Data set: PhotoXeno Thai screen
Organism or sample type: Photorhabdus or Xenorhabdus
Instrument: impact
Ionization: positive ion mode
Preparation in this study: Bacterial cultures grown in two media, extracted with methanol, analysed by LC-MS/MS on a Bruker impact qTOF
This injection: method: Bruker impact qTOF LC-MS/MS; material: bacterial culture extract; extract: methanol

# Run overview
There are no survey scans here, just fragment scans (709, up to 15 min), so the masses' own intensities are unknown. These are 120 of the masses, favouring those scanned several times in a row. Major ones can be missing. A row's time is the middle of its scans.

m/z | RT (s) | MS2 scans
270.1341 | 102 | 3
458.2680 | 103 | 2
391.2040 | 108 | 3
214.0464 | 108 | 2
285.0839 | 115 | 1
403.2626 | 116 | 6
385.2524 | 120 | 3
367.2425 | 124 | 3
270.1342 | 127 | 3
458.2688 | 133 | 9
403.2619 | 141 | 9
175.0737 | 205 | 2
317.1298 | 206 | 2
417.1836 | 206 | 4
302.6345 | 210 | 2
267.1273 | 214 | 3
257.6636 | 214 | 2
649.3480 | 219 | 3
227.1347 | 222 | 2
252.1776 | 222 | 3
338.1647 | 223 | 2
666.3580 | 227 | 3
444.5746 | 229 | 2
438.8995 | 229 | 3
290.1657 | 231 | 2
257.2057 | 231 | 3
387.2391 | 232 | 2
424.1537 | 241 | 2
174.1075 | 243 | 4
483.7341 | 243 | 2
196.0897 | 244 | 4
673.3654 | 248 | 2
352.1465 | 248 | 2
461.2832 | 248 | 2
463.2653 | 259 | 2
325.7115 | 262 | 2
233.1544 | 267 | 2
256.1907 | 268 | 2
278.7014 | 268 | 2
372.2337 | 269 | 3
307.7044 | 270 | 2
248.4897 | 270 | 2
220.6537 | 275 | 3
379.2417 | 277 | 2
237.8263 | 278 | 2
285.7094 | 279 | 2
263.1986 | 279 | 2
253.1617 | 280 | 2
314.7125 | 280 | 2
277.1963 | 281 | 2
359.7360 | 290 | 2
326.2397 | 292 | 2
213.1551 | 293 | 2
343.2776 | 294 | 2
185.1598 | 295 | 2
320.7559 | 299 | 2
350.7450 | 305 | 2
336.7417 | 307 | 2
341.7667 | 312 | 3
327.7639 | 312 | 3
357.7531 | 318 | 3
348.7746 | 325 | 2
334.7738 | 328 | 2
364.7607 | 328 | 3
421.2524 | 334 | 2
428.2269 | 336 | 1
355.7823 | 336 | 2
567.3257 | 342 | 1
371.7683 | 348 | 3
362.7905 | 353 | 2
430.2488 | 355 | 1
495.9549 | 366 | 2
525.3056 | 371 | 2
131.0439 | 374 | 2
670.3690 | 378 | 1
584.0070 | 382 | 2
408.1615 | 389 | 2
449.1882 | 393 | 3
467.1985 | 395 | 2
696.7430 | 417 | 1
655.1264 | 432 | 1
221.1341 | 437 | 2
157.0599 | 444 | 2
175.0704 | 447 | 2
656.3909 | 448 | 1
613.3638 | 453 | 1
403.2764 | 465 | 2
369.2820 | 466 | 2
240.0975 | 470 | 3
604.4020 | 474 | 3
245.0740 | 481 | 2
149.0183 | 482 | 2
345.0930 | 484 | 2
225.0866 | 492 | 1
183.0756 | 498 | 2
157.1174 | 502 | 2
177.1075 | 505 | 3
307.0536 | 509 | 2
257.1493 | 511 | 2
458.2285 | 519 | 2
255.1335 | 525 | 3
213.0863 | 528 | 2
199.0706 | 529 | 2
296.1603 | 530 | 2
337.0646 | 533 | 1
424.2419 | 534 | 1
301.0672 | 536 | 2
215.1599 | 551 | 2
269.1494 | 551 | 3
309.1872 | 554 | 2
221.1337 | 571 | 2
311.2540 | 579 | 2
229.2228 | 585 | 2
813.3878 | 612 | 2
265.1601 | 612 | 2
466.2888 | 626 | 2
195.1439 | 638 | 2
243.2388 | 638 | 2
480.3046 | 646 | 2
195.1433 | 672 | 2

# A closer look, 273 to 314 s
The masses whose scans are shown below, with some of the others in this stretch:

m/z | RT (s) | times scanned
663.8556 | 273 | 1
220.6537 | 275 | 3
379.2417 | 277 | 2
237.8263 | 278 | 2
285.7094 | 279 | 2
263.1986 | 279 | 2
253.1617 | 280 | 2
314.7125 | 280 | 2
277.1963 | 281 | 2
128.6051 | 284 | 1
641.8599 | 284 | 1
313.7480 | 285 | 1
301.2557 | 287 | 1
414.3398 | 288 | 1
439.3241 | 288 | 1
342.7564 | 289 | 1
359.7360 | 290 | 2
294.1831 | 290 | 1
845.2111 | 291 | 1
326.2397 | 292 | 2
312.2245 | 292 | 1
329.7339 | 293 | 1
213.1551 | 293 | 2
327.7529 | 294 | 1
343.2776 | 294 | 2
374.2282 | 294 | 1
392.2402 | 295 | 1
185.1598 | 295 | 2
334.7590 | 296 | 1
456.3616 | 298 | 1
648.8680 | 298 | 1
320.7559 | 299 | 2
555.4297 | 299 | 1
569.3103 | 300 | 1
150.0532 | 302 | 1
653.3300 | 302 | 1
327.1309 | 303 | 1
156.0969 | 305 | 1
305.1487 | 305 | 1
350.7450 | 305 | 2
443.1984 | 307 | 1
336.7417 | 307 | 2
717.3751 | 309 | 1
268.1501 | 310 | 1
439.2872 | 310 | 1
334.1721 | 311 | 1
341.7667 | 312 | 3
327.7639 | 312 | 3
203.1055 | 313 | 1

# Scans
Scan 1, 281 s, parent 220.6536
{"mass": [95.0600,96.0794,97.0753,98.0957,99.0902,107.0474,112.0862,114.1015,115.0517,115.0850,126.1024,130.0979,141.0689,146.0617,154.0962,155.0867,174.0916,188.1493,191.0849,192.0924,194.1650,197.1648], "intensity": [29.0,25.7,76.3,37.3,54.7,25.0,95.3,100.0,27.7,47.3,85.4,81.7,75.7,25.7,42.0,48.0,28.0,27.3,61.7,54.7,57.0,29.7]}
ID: No confident formula. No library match.

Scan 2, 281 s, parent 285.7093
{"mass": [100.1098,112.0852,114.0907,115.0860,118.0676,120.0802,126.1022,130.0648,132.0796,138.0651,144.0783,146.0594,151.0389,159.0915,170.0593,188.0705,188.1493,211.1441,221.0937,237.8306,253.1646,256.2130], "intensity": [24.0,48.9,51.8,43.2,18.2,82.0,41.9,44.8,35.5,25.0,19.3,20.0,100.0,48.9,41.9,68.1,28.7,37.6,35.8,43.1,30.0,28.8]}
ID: No confident formula. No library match.

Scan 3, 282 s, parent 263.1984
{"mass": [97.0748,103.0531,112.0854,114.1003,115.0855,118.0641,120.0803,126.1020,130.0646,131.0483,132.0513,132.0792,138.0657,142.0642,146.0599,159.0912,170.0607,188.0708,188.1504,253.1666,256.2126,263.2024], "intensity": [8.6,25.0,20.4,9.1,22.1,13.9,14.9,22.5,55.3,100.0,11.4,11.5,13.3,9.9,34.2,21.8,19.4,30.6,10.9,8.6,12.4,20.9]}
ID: Low-mass fragments fit 115.0855 C5H11N2O+, 114.1003 C5H12N3+. No confident formula. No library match.

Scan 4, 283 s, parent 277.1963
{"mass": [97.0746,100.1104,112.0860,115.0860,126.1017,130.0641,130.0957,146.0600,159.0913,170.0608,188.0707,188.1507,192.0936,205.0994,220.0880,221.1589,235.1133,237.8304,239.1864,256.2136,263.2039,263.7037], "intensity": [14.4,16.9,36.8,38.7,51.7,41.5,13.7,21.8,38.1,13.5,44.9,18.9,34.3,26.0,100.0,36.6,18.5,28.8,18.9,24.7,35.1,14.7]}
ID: Low-mass fragments fit 115.0860 C5H11N2O+, 100.1104 C6H14N+. No confident formula. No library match.

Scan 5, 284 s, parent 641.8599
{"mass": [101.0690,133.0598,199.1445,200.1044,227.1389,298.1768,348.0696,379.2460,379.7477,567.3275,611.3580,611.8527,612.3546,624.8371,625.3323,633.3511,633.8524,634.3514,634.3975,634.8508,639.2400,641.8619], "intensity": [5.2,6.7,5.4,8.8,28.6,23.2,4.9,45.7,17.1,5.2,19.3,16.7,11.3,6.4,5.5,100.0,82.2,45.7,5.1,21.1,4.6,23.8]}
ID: Neutral losses: CH2O to 611.8527. Low-mass fragments fit 101.0690 C4H9N2O+. No confident formula. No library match.

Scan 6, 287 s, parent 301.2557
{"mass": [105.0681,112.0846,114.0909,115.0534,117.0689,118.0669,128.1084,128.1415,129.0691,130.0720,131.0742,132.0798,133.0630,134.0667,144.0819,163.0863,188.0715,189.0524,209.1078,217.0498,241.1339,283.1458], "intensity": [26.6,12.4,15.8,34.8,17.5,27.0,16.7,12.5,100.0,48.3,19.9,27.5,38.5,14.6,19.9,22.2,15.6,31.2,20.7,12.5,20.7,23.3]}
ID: Low-mass fragments fit 128.1415 C8H18N+. No confident formula. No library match.

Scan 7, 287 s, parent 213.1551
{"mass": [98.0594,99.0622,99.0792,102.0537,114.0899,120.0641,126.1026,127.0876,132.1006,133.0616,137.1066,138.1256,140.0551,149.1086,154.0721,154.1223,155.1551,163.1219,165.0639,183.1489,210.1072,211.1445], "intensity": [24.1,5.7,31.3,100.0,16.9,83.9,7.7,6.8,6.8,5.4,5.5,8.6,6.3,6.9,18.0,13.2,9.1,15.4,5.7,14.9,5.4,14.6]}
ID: No confident formula. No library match.

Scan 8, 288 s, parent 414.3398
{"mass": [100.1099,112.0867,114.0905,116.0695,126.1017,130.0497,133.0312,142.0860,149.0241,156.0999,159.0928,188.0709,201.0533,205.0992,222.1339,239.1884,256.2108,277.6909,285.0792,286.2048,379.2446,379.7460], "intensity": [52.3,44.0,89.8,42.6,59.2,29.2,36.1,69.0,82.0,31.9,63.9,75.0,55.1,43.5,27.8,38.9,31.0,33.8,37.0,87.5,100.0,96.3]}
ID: Low-mass fragments fit 116.0695 C5H10NO2+, 100.1099 C6H14N+. No confident formula. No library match.

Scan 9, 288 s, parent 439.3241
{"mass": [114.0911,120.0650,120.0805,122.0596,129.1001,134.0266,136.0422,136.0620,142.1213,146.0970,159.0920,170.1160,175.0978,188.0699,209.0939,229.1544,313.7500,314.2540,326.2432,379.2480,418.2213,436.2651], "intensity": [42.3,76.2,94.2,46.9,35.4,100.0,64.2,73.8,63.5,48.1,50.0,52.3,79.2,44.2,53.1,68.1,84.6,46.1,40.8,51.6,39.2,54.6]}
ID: Low-mass fragments fit 120.0805 C8H10N+. Commonly read as 120.0805 (phenylalanine immonium), though other structures fit. No confident formula. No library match.

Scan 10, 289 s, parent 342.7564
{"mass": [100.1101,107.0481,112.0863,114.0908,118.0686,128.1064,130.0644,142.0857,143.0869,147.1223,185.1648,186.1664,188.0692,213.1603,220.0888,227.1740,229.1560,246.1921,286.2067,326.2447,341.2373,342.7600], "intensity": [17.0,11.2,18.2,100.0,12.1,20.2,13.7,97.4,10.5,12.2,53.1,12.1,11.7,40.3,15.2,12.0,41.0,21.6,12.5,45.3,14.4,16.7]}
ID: Low-mass fragments fit 100.1101 C6H14N+. No confident formula. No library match.

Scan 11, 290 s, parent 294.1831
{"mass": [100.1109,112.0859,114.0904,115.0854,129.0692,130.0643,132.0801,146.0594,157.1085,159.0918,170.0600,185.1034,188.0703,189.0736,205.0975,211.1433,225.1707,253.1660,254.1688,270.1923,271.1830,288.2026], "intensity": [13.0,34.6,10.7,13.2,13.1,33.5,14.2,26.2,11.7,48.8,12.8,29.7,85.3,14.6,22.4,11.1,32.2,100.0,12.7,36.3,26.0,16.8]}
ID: Low-mass fragments fit 115.0854 C5H11N2O+, 100.1109 C6H14N+. No confident formula. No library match.

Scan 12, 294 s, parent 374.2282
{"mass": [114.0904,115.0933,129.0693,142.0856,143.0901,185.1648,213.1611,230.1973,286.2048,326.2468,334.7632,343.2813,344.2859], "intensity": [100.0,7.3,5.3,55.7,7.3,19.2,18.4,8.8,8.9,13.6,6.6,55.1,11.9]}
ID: Ion formula probably C22H32NO4+. This ion alone may not settle the call. Estimated probability 0.63.
Assigned peaks: 213.1611 C16H21+; 142.0856 C7H12NO2+; 129.0693 C10H9+; 114.0904 C6H12NO+

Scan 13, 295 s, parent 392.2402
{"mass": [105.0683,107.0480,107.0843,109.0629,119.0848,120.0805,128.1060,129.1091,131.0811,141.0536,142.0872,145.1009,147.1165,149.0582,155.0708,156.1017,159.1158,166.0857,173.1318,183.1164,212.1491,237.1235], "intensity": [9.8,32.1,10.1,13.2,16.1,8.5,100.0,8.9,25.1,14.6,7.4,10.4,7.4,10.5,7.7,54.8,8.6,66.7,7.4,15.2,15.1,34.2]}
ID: Ion formula probably C22H34NO5+. Estimated probability 0.73.
Assigned peaks: 183.1164 C14H15+; 173.1318 C13H17+; 166.0857 C9H12NO2+; 159.1158 C12H15+; 156.1017 C8H14NO2+; 155.0708 C8H11O3+; 149.0582 C9H9O2+; 147.1165 C11H15+; 145.1009 C11H13+; 142.0872 C7H12NO2+; 141.0536 C7H9O3+; 128.1060 C7H14NO+; 120.0805 C8H10N+; 119.0848 C9H11+; 109.0629 C7H9O+; 107.0843 C8H11+; 107.0480 C7H7O+; 105.0683 C8H9+

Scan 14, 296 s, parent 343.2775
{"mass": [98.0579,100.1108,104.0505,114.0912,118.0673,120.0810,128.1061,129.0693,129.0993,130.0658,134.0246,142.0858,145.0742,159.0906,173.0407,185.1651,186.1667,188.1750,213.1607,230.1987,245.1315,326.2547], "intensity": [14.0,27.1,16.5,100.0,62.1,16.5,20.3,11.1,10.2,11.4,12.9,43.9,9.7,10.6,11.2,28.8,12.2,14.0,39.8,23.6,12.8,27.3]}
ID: Ion formula probably C16H35N6O2+. This scan alone may not settle the call. Estimated probability 0.75.
Assigned peaks: 326.2547 C16H32N5O2+ (NH3 lost); 230.1987 C10H24N5O+; 213.1607 C11H21N2O2+; 188.1750 C9H22N3O+; 185.1651 C10H21N2O+; 159.0906 C10H11N2+; 145.0742 C9H9N2+; 142.0858 C7H12NO2+; 134.0246 C7H4NO2+; 130.0658 C9H8N+; 129.0693 C10H9+; 128.1061 C7H14NO+; 120.0810 C8H10N+; 114.0912 C6H12NO+; 104.0505 C7H6N+; 100.1108 C6H14N+

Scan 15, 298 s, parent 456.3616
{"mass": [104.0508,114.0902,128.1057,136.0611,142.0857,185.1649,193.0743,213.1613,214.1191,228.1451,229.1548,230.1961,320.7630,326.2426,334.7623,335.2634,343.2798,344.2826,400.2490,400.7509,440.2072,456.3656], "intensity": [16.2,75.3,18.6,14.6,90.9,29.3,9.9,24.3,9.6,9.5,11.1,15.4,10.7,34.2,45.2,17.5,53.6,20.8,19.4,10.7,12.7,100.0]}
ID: No confident formula. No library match.

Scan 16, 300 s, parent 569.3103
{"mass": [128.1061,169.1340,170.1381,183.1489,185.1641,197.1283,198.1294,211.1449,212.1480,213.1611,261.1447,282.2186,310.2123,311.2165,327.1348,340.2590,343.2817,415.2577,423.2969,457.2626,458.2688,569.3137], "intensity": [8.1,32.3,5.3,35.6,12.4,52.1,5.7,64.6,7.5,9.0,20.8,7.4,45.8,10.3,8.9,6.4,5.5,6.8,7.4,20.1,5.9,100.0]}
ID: Tentatively dodecaethylene glycol, OCCOCCOCCOCCOCCOCCOCCOCCOCCOCCOCCOCCO (C24H50O13, [M+Na]+). This ion alone may not settle the call. Estimated probability 0.70.
Assigned peaks: 569.3137 C24H50NaO13+ (precursor); 457.2626 C20H41O11+; 423.2969 C21H43O8+; 343.2817 C20H39O4+

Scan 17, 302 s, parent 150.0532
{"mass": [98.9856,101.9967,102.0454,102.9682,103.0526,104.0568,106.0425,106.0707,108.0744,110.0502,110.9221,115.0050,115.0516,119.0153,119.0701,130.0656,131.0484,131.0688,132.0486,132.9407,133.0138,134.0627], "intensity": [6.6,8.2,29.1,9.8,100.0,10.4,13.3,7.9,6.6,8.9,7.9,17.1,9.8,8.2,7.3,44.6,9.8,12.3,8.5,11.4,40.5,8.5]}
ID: Ion formula probably C8H8NO2+. Much of the strong signal is not assigned to this ion.

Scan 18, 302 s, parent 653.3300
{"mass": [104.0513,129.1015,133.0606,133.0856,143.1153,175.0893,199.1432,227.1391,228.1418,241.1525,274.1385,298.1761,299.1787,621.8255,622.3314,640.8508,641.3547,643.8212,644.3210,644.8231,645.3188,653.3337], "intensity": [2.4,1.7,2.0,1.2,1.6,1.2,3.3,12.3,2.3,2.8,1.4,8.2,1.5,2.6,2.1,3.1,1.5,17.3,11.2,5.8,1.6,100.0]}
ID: Ion formula probably C28H54NaO15+. This ion alone may not settle the call.

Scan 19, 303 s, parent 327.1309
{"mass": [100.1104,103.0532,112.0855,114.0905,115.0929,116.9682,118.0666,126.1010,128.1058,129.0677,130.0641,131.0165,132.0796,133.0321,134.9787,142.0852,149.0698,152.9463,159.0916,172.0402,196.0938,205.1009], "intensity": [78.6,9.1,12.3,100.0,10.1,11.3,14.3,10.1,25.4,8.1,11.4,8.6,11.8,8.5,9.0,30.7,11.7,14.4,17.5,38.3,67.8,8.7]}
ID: Ion C13H24N2NaO4S+, likely [M+Na]+ of C13H24N2O4S; structure open. This ion alone may not settle the call. Estimated probability 0.72.
Assigned peaks: 159.0916 C10H11N2+; 149.0698 C8H9N2O+; 142.0852 C7H12NO2+; 133.0321 C5H9O2S+; 132.0796 C9H10N+; 131.0165 C5H7O2S+; 130.0641 C9H8N+; 128.1058 C7H14NO+; 118.0666 C5H12NS+; 114.0905 C6H12NO+; 103.0532 C8H7+; 100.1104 C6H14N+

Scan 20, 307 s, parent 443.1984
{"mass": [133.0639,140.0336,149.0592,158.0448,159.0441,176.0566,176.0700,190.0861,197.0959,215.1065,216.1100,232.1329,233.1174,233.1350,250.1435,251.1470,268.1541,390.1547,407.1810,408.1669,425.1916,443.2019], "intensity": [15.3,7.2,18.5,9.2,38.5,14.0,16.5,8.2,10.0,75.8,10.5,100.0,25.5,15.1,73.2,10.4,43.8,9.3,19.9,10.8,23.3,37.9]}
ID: Likely Amicoumacin B, CC(C)CC(NC(=O)C(O)C(O)C(N)CC(=O)O)C(O)Cc1cccc(O)c1C(=O)O (C20H30N2O9, [M+H]+). Estimated probability 0.74. Likely class: Carboxylic acids and derivatives.
Assigned peaks: 443.2019 C20H31N2O9+ (precursor); 425.1916 C20H29N2O8+ (H2O lost); 408.1669 C20H26NO8+ (H2O + NH3 lost); 407.1810 C20H27N2O7+ (2 H2O lost); 390.1547 C20H24NO7+ (2 H2O + NH3 lost); 268.1541 C14H22NO4+ (*NC(CC(C)C)C(O)Cc1cccc(O)c1C(=O)O); 250.1435 C14H20NO3+; 233.1174 C14H17O3+; 232.1329 C14H18NO2+; 215.1065 C14H15O2+; 197.0959 C14H13O+; 190.0861 C11H12NO2+; 176.0700 C10H10NO2+; 159.0441 C10H7O2+; 158.0448 C6H8NO4+; 149.0592 C9H9O2+; 140.0336 C6H6NO3+; 133.0639 C9H9O+
Structure candidates for C20H30N2O9 [M+H]+, most likely first: Amicoumacin B, CC(C)CC(NC(=O)C(O)C(O)C(N)CC(=O)O)C(O)Cc1cccc(O)c1C(=O)O, p=74%; not listed, p=26%

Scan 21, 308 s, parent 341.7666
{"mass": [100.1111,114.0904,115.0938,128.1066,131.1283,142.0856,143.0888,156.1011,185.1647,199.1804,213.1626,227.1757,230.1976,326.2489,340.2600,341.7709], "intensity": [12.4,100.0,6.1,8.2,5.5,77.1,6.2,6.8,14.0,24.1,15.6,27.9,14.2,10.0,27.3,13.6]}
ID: Low-mass fragments fit 131.1283 C5H15N4+, 100.1111 C6H14N+. No confident formula. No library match.

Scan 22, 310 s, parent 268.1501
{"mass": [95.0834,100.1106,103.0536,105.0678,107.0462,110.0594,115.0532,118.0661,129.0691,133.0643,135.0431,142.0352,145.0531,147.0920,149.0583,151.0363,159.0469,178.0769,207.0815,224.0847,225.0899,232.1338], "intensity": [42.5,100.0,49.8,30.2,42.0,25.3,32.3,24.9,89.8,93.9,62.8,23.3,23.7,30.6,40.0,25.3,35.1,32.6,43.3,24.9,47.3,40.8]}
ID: Formula candidates: C14H22NO4+, score 0.52. The first would be C14H21NO4 as [M+H]+. Under C14H22NO4+: fragment formulas: 232.1338 C14H18NO2+, 151.0363 C8H7O3+, 149.0583 C9H9O2+, 135.0431 C8H7O2+, 133.0643 C9H9O+, 129.0691 C10H9+, 118.0661 C8H8N+, 115.0532 C9H7+, 110.0594 C6H8NO+, 105.0678 C8H9+, 103.0536 C8H7+, 100.1106 C6H14N+, 95.0834 C7H11+. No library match.

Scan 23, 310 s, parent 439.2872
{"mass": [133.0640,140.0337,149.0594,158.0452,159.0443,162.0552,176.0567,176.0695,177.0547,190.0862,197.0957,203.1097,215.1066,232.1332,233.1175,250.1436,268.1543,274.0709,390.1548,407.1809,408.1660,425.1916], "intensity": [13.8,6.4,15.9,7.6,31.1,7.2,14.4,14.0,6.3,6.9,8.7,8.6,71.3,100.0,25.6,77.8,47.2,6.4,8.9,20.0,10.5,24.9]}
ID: Ion formula probably C22H39N4O5+. Estimated probability 0.59.
Assigned peaks: 268.1543 C14H22NO4+; 250.1436 C14H20NO3+; 233.1175 C14H17O3+; 232.1332 C14H18NO2+; 215.1066 C14H15O2+; 197.0957 C14H13O+; 190.0862 C11H12NO2+; 177.0547 C10H9O3+; 176.0695 C10H10NO2+; 162.0552 C9H8NO2+; 159.0443 C10H7O2+; 158.0452 C6H8NO4+; 149.0594 C9H9O2+; 140.0337 C6H6NO3+; 133.0640 C9H9O+

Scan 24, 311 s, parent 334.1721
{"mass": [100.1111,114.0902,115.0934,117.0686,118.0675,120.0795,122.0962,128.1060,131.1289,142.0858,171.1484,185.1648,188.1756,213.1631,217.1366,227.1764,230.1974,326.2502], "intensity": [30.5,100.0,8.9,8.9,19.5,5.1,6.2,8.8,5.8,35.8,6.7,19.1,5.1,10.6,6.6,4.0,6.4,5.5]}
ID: Low-mass fragments fit 131.1289 C5H15N4+, 122.0962 C8H12N+, 100.1111 C6H14N+. No confident formula. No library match.

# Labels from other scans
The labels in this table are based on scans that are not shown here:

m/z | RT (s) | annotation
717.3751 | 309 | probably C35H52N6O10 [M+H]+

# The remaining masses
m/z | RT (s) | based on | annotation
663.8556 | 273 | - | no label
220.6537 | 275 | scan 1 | no label
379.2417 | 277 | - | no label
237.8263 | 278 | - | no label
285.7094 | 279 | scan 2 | no label
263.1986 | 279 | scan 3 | no label
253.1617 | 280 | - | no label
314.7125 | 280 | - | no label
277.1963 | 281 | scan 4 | no label
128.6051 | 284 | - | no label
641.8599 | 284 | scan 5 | no label
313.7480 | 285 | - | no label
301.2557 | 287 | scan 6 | no label
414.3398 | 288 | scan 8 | no label
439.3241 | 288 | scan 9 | no label
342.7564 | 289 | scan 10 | no label
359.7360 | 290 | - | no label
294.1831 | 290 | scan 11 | no label
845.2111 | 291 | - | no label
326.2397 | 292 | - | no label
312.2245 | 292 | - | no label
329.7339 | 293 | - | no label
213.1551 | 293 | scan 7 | no label
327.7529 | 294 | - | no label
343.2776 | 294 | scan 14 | tentatively C16H35N6O2+
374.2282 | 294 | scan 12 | tentatively C22H32NO4+
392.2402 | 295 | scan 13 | tentatively C22H34NO5+
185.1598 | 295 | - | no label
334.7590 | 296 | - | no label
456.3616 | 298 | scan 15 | no label
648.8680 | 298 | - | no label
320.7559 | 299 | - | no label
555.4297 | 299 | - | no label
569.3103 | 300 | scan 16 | tentatively dodecaethylene glycol, C24H50O13 [M+Na]+, usually a lab contaminant
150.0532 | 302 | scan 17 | tentatively C8H8NO2+ (the spectrum may be mixed)
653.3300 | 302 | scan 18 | tentatively C28H54NaO15+
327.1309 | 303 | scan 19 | probably C13H24N2O4S [M+Na]+
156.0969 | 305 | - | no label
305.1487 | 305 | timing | probably [M+H]+ of the molecule that gives 327.1309 (C13H24N2O4S)
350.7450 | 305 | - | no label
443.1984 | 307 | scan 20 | likely Amicoumacin B, C20H30N2O9 [M+H]+
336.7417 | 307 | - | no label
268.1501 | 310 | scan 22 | no label
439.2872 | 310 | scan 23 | tentatively C22H39N4O5+
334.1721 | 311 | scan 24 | no label
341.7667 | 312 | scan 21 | no label
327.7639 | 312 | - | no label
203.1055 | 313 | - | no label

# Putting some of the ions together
- At 303 s, 2 masses probably come from one molecule, C13H24N2O4S: 327.1309 [M+Na]+ and 305.1487 [M+H]+.